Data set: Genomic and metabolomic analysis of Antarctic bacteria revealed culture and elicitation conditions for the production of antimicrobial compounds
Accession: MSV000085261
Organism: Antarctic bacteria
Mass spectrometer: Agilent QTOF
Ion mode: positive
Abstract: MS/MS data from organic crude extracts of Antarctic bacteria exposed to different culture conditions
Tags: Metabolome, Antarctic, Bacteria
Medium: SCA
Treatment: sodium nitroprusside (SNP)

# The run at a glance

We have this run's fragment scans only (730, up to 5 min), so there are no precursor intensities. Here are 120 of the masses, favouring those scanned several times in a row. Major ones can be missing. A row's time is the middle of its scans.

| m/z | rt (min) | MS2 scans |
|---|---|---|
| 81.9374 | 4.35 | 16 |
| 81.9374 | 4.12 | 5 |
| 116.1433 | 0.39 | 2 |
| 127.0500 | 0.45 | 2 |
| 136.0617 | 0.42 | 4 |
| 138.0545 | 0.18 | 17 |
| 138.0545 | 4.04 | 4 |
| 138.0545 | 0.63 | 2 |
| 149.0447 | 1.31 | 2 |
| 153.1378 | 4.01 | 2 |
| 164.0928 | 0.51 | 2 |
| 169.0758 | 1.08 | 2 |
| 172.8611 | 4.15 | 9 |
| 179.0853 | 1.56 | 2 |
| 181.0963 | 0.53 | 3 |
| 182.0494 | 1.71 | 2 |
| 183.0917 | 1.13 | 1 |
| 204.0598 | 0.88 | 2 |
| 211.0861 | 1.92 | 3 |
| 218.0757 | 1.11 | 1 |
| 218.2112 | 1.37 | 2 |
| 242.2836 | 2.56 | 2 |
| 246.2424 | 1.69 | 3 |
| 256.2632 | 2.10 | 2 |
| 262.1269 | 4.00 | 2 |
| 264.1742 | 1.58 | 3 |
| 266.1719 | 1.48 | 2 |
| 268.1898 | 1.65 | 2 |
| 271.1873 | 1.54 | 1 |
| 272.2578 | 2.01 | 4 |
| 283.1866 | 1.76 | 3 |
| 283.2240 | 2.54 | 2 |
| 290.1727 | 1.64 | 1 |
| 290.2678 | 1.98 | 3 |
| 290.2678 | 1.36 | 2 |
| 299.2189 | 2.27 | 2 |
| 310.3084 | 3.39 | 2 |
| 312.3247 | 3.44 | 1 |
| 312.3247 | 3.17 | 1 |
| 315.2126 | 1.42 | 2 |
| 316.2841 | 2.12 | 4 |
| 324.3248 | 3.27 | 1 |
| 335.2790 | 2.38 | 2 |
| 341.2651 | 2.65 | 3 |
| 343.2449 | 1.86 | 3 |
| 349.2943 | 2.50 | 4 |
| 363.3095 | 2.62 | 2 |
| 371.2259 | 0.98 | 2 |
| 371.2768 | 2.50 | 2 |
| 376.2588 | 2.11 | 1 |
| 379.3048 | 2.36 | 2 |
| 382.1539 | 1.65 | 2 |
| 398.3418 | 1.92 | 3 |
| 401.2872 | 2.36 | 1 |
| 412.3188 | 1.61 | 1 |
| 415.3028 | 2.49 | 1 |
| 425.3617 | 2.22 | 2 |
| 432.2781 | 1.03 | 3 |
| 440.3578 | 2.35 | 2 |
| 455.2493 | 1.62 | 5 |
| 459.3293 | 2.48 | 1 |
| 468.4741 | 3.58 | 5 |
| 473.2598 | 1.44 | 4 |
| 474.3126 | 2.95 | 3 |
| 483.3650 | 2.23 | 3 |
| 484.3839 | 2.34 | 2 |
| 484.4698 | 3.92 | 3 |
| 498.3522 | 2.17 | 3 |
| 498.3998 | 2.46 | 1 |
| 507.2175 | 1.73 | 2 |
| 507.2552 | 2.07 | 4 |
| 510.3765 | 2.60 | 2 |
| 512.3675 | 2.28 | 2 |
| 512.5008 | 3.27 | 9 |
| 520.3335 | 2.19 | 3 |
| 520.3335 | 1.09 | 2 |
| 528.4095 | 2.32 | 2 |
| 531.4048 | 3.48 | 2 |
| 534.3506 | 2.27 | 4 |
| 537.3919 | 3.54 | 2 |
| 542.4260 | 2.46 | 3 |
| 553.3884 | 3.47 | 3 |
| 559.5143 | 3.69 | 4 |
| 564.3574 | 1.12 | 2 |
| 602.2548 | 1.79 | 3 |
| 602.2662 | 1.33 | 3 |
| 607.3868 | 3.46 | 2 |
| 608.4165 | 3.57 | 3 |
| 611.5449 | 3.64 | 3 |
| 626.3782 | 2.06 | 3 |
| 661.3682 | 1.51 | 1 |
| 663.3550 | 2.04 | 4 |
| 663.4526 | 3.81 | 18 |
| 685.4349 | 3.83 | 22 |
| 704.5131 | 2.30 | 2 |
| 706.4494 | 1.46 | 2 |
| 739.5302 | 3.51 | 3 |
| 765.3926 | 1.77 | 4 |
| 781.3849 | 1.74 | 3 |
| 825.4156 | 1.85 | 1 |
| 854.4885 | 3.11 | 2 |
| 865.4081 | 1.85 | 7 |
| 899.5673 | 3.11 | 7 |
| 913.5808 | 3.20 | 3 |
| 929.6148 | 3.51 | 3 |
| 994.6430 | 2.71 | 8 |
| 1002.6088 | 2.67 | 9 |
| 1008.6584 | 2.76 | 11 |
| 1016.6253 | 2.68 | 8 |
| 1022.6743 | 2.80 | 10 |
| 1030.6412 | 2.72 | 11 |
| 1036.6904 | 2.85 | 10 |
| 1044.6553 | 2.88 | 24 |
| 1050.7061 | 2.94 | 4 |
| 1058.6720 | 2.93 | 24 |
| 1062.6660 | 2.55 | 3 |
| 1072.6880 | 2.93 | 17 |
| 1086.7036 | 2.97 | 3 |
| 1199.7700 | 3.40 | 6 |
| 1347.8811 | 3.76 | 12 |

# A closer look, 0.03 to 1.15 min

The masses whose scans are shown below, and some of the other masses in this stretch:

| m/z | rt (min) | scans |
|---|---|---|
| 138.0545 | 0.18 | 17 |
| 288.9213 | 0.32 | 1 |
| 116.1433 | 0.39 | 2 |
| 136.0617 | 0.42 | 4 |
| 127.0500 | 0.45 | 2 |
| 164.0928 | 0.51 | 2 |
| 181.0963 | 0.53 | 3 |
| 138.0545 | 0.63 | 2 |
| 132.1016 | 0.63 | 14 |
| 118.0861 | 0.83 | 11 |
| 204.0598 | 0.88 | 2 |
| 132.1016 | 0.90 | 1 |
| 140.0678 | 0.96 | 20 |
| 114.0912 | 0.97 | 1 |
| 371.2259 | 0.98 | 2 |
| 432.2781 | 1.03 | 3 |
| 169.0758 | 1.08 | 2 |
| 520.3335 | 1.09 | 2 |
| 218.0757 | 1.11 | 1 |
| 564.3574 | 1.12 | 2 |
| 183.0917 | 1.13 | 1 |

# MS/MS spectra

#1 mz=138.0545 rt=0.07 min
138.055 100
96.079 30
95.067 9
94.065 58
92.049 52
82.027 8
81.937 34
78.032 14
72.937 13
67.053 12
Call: The ion is C7H8NO2+. Class: Pyridines and derivatives.
Peak assignments:
- 138.055: precursor
- 94.065: C6H8N+ (CO2 lost)
- 92.049: C6H6N+ (CH2O2 lost)
- 82.027: C4H4NO+ (C3H4O lost)
- 78.032: C5H4N+ (C2H4O2 lost)
- 67.053: C5H7+ (C2HNO2 lost)

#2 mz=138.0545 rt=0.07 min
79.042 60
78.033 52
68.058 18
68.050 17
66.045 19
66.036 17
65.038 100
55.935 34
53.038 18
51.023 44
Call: The ion is C7H8NO2+. Class: Pyridines and derivatives.
Peak assignments:
- 78.033: C5H4N+ (C2H4O2 lost)
- 68.050: C4H6N+ (C3H2O2 lost)
- 65.038: C5H5+ (C2H3NO2 lost)
- 53.038: C4H5+ (C3H3NO2 lost)
- 51.023: C4H3+ (C3H5NO2 lost)

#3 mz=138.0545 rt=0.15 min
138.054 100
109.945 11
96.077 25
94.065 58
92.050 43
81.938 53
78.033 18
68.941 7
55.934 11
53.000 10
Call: The ion is C7H8NO2+. Class: Pyridines and derivatives.
Peak assignments:
- 138.054: precursor
- 94.065: C6H8N+ (CO2 lost)
- 92.050: C6H6N+ (CH2O2 lost)
- 78.033: C5H4N+ (C2H4O2 lost)
- 53.000: C3HO+ (C4H7NO lost)

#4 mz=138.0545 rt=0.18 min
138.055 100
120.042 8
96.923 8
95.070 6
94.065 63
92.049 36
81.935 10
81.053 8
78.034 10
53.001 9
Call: The ion is C7H8NO2+. Class: Pyridines and derivatives.
Peak assignments:
- 138.055: precursor
- 94.065: C6H8N+ (CO2 lost)
- 92.049: C6H6N+ (CH2O2 lost)
- 78.034: C5H4N+ (C2H4O2 lost)
- 53.001: C3HO+ (C4H7NO lost)

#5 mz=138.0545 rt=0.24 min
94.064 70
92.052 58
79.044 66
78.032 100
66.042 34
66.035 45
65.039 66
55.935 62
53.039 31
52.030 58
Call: The ion is C7H8NO2+. Class: Pyridines and derivatives.
Peak assignments:
- 94.064: C6H8N+ (CO2 lost)
- 78.032: C5H4N+ (C2H4O2 lost)
- 66.035: C4H4N+ (C3H4O2 lost)
- 65.039: C5H5+ (C2H3NO2 lost)
- 53.039: C4H5+ (C3H3NO2 lost)

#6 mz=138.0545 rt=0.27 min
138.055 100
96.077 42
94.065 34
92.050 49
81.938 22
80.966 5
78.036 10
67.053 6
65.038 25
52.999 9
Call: The ion is C7H8NO2+. Class: Pyridines and derivatives.
Peak assignments:
- 138.055: precursor
- 94.065: C6H8N+ (CO2 lost)
- 92.050: C6H6N+ (CH2O2 lost)
- 67.053: C5H7+ (C2HNO2 lost)
- 65.038: C5H5+ (C2H3NO2 lost)

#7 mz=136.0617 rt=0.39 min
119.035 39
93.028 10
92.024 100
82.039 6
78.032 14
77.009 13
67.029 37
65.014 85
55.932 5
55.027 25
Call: C5H5N5, seen as [M+H]+. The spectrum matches Adenine, Nc1ncnc2[nH]cnc12 (MSI level 2). Belongs to Imidazopyrimidines.
Peak assignments:
- 119.035: C5H3N4+ (NH3 lost)
- 92.024: C4H2N3+ (CH4N2 lost)
- 67.029: C3H3N2+ (C2H3N3 lost)
- 65.014: C3HN2+ (C2H5N3 lost)

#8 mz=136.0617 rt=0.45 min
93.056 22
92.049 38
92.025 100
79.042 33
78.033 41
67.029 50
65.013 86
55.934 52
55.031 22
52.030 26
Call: The ion is C5H6N5+.
Peak assignments:
- 92.025: C4H2N3+ (CH4N2 lost)
- 67.029: C3H3N2+ (C2H3N3 lost)
- 65.013: C3HN2+ (C2H5N3 lost)

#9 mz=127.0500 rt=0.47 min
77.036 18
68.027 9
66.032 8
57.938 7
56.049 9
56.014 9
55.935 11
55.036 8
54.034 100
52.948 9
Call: Likely formula C5H6N2O2 ([M+H]+, ion C5H7N2O2+).
Ranked candidates for C5H6N2O2 [M+H]+:
- 0.17 Thymine, Cc1cnc(O)nc1O
- 0.09 3-amino-1,5-dihydropyridine-2,6-dione, NC1=CCC(=O)NC1=O
- 0.74 other
Peak assignments:
- 56.049: C3H6N+ (C2HNO2 lost)
- 56.014: C2H2NO+ (C3H5NO lost)
- 54.034: C3H4N+ (C2H3NO2 lost)

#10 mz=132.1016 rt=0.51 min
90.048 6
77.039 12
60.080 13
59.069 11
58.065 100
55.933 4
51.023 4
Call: The ion is C6H14NO2+. Class: Organonitrogen compounds.
Ranked candidates for C6H13NO2 [M+H]+:
- 0.42 Beta-alanine betaine, C[N+](C)(C)CCC(=O)[O-]
- 0.58 other
Peak assignments:
- 60.080: C3H10N+ (C3H4O2 lost)
- 58.065: C3H8N+ (C3H6O2 lost)

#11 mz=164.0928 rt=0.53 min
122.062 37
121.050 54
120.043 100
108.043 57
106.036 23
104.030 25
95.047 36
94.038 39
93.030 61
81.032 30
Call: Level 3: C7H9N5 | [M+H]+ | 6-dimethylaminopurine or isomer | CN(C)c1ncnc2[nH]cnc12. Class: Imidazopyrimidines.
Peak assignments:
- 121.050: C5H5N4+ (C2H5N lost)
- 94.038: C4H4N3+ (C3H6N2 lost)

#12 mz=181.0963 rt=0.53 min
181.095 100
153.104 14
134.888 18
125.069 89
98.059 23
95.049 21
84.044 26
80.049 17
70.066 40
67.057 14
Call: The ion is C9H13N2O2+.
Peak assignments:
- 181.095: precursor
- 125.069: C6H9N2O+ (C3H4O lost)
- 98.059: C5H8NO+ (C4H5NO lost)
- 95.049: C6H7O+ (C3H6N2O lost)
- 84.044: C4H6NO+ (C5H7NO lost)
- 80.049: C5H6N+
- 70.066: C4H8N+

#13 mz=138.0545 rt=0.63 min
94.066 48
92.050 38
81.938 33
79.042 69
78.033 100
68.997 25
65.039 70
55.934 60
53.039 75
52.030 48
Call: The ion is C7H8NO2+. Class: Pyridines and derivatives.
Peak assignments:
- 94.066: C6H8N+ (CO2 lost)
- 92.050: C6H6N+ (CH2O2 lost)
- 78.033: C5H4N+ (C2H4O2 lost)
- 68.997: C3HO2+ (C4H7N lost)
- 65.039: C5H5+ (C2H3NO2 lost)
- 53.039: C4H5+ (C3H3NO2 lost)

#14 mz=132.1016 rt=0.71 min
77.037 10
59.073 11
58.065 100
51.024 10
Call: Likely formula C6H13NO2 ([M+H]+, ion C6H14NO2+).
Ranked candidates:
- 0.29 Alanine betaine, CC(C(=O)[O-])[N+](C)(C)C as [M+H]+
- 0.07 (2-methoxy-2-oxoethyl)-trimethylazanium, COC(=O)C[N+](C)(C)C as [M]+
- 0.04 Beta-alanine betaine, C[N+](C)(C)CCC(=O)[O-] as [M+H]+
- 0.04 (3-hydroxy-2-oxopropyl)-trimethylazanium, C[N+](C)(C)CC(=O)CO as [M]+
- 0.56 other
Peak assignments:
- 58.065: C3H8N+ (C3H6O2 lost)
- 51.024: C4H3+

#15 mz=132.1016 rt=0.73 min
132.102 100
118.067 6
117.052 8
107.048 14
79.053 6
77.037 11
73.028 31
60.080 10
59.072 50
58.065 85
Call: Likely formula C6H13NO2 ([M+H]+, ion C6H14NO2+).
Ranked candidates for C6H13NO2 [M+H]+:
- 0.55 Beta-alanine betaine, C[N+](C)(C)CCC(=O)[O-]
- 0.45 other
Peak assignments:
- 132.102: precursor
- 79.053: C6H7+ (2 H2O + NH3 lost)
- 73.028: C3H5O2+ (C3H9N lost)
- 60.080: C3H10N+ (C3H4O2 lost)
- 58.065: C3H8N+ (C3H6O2 lost)

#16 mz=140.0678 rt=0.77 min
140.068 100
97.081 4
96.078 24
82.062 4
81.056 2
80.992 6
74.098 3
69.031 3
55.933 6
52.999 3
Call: Best ion formula, uncertain: C5H11NNaO2+.
Peak assignments:
- 140.068: precursor
- 96.078: C4H11NNa+ (CO2 lost)
- 82.062: C3H9NNa+ (C2H2O2 lost)
- 69.031: C2H6NaO+ (C3H5NO lost)
- 52.999: CH2NaO+ (C4H9NO lost)

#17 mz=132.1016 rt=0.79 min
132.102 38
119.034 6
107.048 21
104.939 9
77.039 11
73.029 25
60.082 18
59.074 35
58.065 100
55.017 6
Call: Likely formula C6H13NO2 ([M+H]+, ion C6H14NO2+).
Ranked candidates for C6H13NO2 [M+H]+:
- 0.55 Beta-alanine betaine, C[N+](C)(C)CCC(=O)[O-]
- 0.45 other
Peak assignments:
- 132.102: precursor
- 73.029: C3H5O2+ (C3H9N lost)
- 60.082: C3H10N+ (C3H4O2 lost)
- 58.065: C3H8N+ (C3H6O2 lost)
- 55.017: C3H3O+

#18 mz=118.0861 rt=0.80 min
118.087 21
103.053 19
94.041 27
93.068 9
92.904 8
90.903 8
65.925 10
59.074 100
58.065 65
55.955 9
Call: The ion is C5H12NO2+.
Peak assignments:
- 118.087: precursor
- 58.065: C3H8N+ (C2H4O2 lost)

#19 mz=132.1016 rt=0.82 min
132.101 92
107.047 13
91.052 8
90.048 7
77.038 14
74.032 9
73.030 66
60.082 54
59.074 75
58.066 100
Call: Likely formula C6H13NO2 ([M+H]+, ion C6H14NO2+).
Ranked candidates for C6H13NO2 [M+H]+:
- 0.55 Beta-alanine betaine, C[N+](C)(C)CCC(=O)[O-]
- 0.45 other
Peak assignments:
- 132.101: precursor
- 73.030: C3H5O2+ (C3H9N lost)
- 60.082: C3H10N+ (C3H4O2 lost)
- 58.066: C3H8N+ (C3H6O2 lost)

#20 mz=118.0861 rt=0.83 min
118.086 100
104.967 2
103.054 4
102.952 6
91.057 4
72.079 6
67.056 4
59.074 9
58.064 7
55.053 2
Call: The ion is C5H12NO2+.

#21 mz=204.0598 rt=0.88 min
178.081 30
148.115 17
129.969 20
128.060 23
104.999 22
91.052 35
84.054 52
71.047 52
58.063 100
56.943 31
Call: By mass alone: 84.054 C3H6N3+, 58.063 C3H8N+. Ranked ion formulas (unconfirmed): C10H10N3S+, score 0.15. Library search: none.

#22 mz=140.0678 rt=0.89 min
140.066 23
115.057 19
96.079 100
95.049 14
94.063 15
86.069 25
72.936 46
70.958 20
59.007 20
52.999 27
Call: Best ion formula, uncertain: C5H11NNaO2+. A better scan would help confirm this.

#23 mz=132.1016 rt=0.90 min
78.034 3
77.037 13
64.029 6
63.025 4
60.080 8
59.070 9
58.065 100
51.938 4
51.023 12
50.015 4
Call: The ion is C6H14NO2+. A better scan would help confirm this.
Ranked candidates:
- 0.26 Alanine betaine, CC(C(=O)[O-])[N+](C)(C)C as [M+H]+
- 0.05 (2-methoxy-2-oxoethyl)-trimethylazanium, COC(=O)C[N+](C)(C)C as [M]+
- 0.04 Beta-alanine betaine, C[N+](C)(C)CCC(=O)[O-] as [M+H]+
- 0.03 (3-hydroxy-2-oxopropyl)-trimethylazanium, C[N+](C)(C)CC(=O)CO as [M]+
- 0.62 other
Peak assignments:
- 60.080: C3H10N+ (C3H4O2 lost)
- 58.065: C3H8N+ (C3H6O2 lost)
- 51.023: C4H3+

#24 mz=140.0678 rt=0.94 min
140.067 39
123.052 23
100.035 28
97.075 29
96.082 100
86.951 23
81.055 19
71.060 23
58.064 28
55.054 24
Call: Best ion formula, uncertain: C5H11NNaO2+. A better scan would help confirm this.

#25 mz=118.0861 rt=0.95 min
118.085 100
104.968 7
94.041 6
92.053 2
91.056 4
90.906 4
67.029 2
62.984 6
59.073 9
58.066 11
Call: The ion is C5H12NO2+.

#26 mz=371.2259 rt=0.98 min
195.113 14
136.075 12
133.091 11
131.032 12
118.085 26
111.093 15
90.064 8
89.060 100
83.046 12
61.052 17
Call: [M+H]+ of C16H34O9, probably Octaethylene glycol, OCCOCCOCCOCCOCCOCCOCCOCCO. Class: Organooxygen compounds. A better scan would help confirm this.
Ranked candidates for C16H34O9 [M+H]+:
- 0.83 Octaethylene glycol, OCCOCCOCCOCCOCCOCCOCCOCCO
- 0.17 other
Peak assignments:
- 131.032: C5H7O4+
- 89.060: C4H9O2+ (*CCOCCO)

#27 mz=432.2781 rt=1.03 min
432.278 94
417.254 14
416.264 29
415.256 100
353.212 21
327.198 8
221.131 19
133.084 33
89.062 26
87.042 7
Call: [M+NH4]+ of C18H38O10, probably Nonaethylene glycol, OCCOCCOCCOCCOCCOCCOCCOCCOCCO. Class: Organooxygen compounds.
Ranked candidates for C18H38O10 [M+NH4]+:
- 0.84 Nonaethylene glycol, OCCOCCOCCOCCOCCOCCOCCOCCOCCO
- 0.16 other
Peak assignments:
- 432.278: precursor
- 415.256: C18H39O10+ (NH3 lost)
- 327.198: C14H31O8+ (*OCCOCCOCCOCCOCCOCCOCCO)
- 221.131: C17H17+
- 133.084: C6H13O3+ (*CCOCCOCCO)

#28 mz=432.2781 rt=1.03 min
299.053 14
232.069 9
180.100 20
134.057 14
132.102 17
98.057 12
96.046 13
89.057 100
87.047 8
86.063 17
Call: Best ion formula, uncertain: C18H42NO10+. Some main peaks are unassigned, so the spectrum may be mixed.

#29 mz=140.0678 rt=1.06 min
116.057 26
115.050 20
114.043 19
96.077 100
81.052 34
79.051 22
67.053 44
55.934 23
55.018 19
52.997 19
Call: Best ion formula, uncertain: C5H11NNaO2+. A better scan would help confirm this.

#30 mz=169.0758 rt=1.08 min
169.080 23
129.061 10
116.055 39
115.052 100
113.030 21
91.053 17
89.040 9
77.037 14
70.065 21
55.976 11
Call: Likely formula C11H8N2 ([M+H]+, ion C11H9N2+).
Ranked candidates for C11H8N2 [M+H]+:
- 0.39 Norharman, c1ccc2c(c1)[nH]c1cnccc12
- 0.06 Carboline, c1ccc2c(c1)[nH]c1ncccc12
- 0.55 other
Peak assignments:
- 115.052: C9H7+ (C2H2N2 lost)
- 91.053: C7H7+ (C4H2N2 lost)
- 89.040: C7H5+ (C4H4N2 lost)
- 77.037: C6H5+ (C5H4N2 lost)

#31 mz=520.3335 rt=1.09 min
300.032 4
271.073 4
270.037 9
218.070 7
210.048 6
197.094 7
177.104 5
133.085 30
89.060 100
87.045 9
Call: Tentatively undecaethylene glycol, OCCOCCOCCOCCOCCOCCOCCOCCOCCOCCOCCO (C22H46O12, [M+NH4]+). Class: Organooxygen compounds.
Ranked candidates for C22H46O12 [M+NH4]+:
- 0.54 undecaethylene glycol, OCCOCCOCCOCCOCCOCCOCCOCCOCCOCCOCCO
- 0.46 other
Peak assignments:
- 197.094: C14H13O+
- 133.085: C6H13O3+
- 89.060: C4H9O2+
- 87.045: C4H7O2+

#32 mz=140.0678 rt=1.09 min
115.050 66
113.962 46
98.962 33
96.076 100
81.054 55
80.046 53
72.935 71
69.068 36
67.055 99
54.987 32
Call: Best ion formula, uncertain: C5H11NNaO2+. A better scan would help confirm this.

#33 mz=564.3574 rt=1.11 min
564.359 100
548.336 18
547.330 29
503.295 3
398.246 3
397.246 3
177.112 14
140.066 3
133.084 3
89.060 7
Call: [M+NH4]+ of C24H50O13, probably dodecaethylene glycol, OCCOCCOCCOCCOCCOCCOCCOCCOCCOCCOCCOCCO. Class: Organooxygen compounds.
Ranked candidates for C24H50O13 [M+NH4]+:
- 0.79 dodecaethylene glycol, OCCOCCOCCOCCOCCOCCOCCOCCOCCOCCOCCOCCO
- 0.21 other
Peak assignments:
- 564.359: precursor
- 547.330: C24H51O13+ (NH3 lost)
- 177.112: C8H17O4+ (*CCOCCOCCOCCO)
- 133.084: C6H13O3+ (*CCOCCOCCO)
- 89.060: C4H9O2+ (*CCOCCO)

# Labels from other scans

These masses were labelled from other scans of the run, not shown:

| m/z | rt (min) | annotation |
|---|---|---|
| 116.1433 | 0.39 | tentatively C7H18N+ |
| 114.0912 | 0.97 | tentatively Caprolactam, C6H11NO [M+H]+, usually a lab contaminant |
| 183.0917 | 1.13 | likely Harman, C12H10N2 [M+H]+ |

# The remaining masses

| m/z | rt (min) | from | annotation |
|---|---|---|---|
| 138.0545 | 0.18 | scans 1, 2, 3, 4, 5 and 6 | C7H8NO2+ |
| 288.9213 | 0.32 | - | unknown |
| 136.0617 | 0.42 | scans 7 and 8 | putatively Adenine, C5H5N5 [M+H]+ |
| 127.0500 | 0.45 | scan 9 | probably C5H6N2O2 [M+H]+ |
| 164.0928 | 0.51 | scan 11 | tentatively 6-dimethylaminopurine or an isomer, C7H9N5 [M+H]+ |
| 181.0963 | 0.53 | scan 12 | C9H13N2O2+ |
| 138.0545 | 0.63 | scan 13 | C7H8NO2+ |
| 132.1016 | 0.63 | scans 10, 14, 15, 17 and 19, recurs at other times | probably C6H13NO2 [M+H]+ (perhaps background, or a peak's tail) |
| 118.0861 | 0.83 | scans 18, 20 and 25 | C5H12NO2+ |
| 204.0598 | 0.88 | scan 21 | unknown |
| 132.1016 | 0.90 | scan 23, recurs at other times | probably C6H14NO2+ (perhaps background, or a peak's tail) |
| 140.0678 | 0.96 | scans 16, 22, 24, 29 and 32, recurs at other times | tentatively C5H11NNaO2+ (perhaps background, or a peak's tail) |
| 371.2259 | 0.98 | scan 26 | likely Octaethylene glycol, C16H34O9 [M+H]+, usually a lab contaminant |
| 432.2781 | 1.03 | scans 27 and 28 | likely Nonaethylene glycol, C18H38O10 [M+NH4]+, usually a lab contaminant |
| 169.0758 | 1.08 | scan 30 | probably C11H8N2 [M+H]+ |
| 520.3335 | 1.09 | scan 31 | tentatively undecaethylene glycol, C22H46O12 [M+NH4]+, usually a lab contaminant |
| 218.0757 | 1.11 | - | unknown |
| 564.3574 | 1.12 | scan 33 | likely dodecaethylene glycol, C24H50O13 [M+NH4]+, usually a lab contaminant |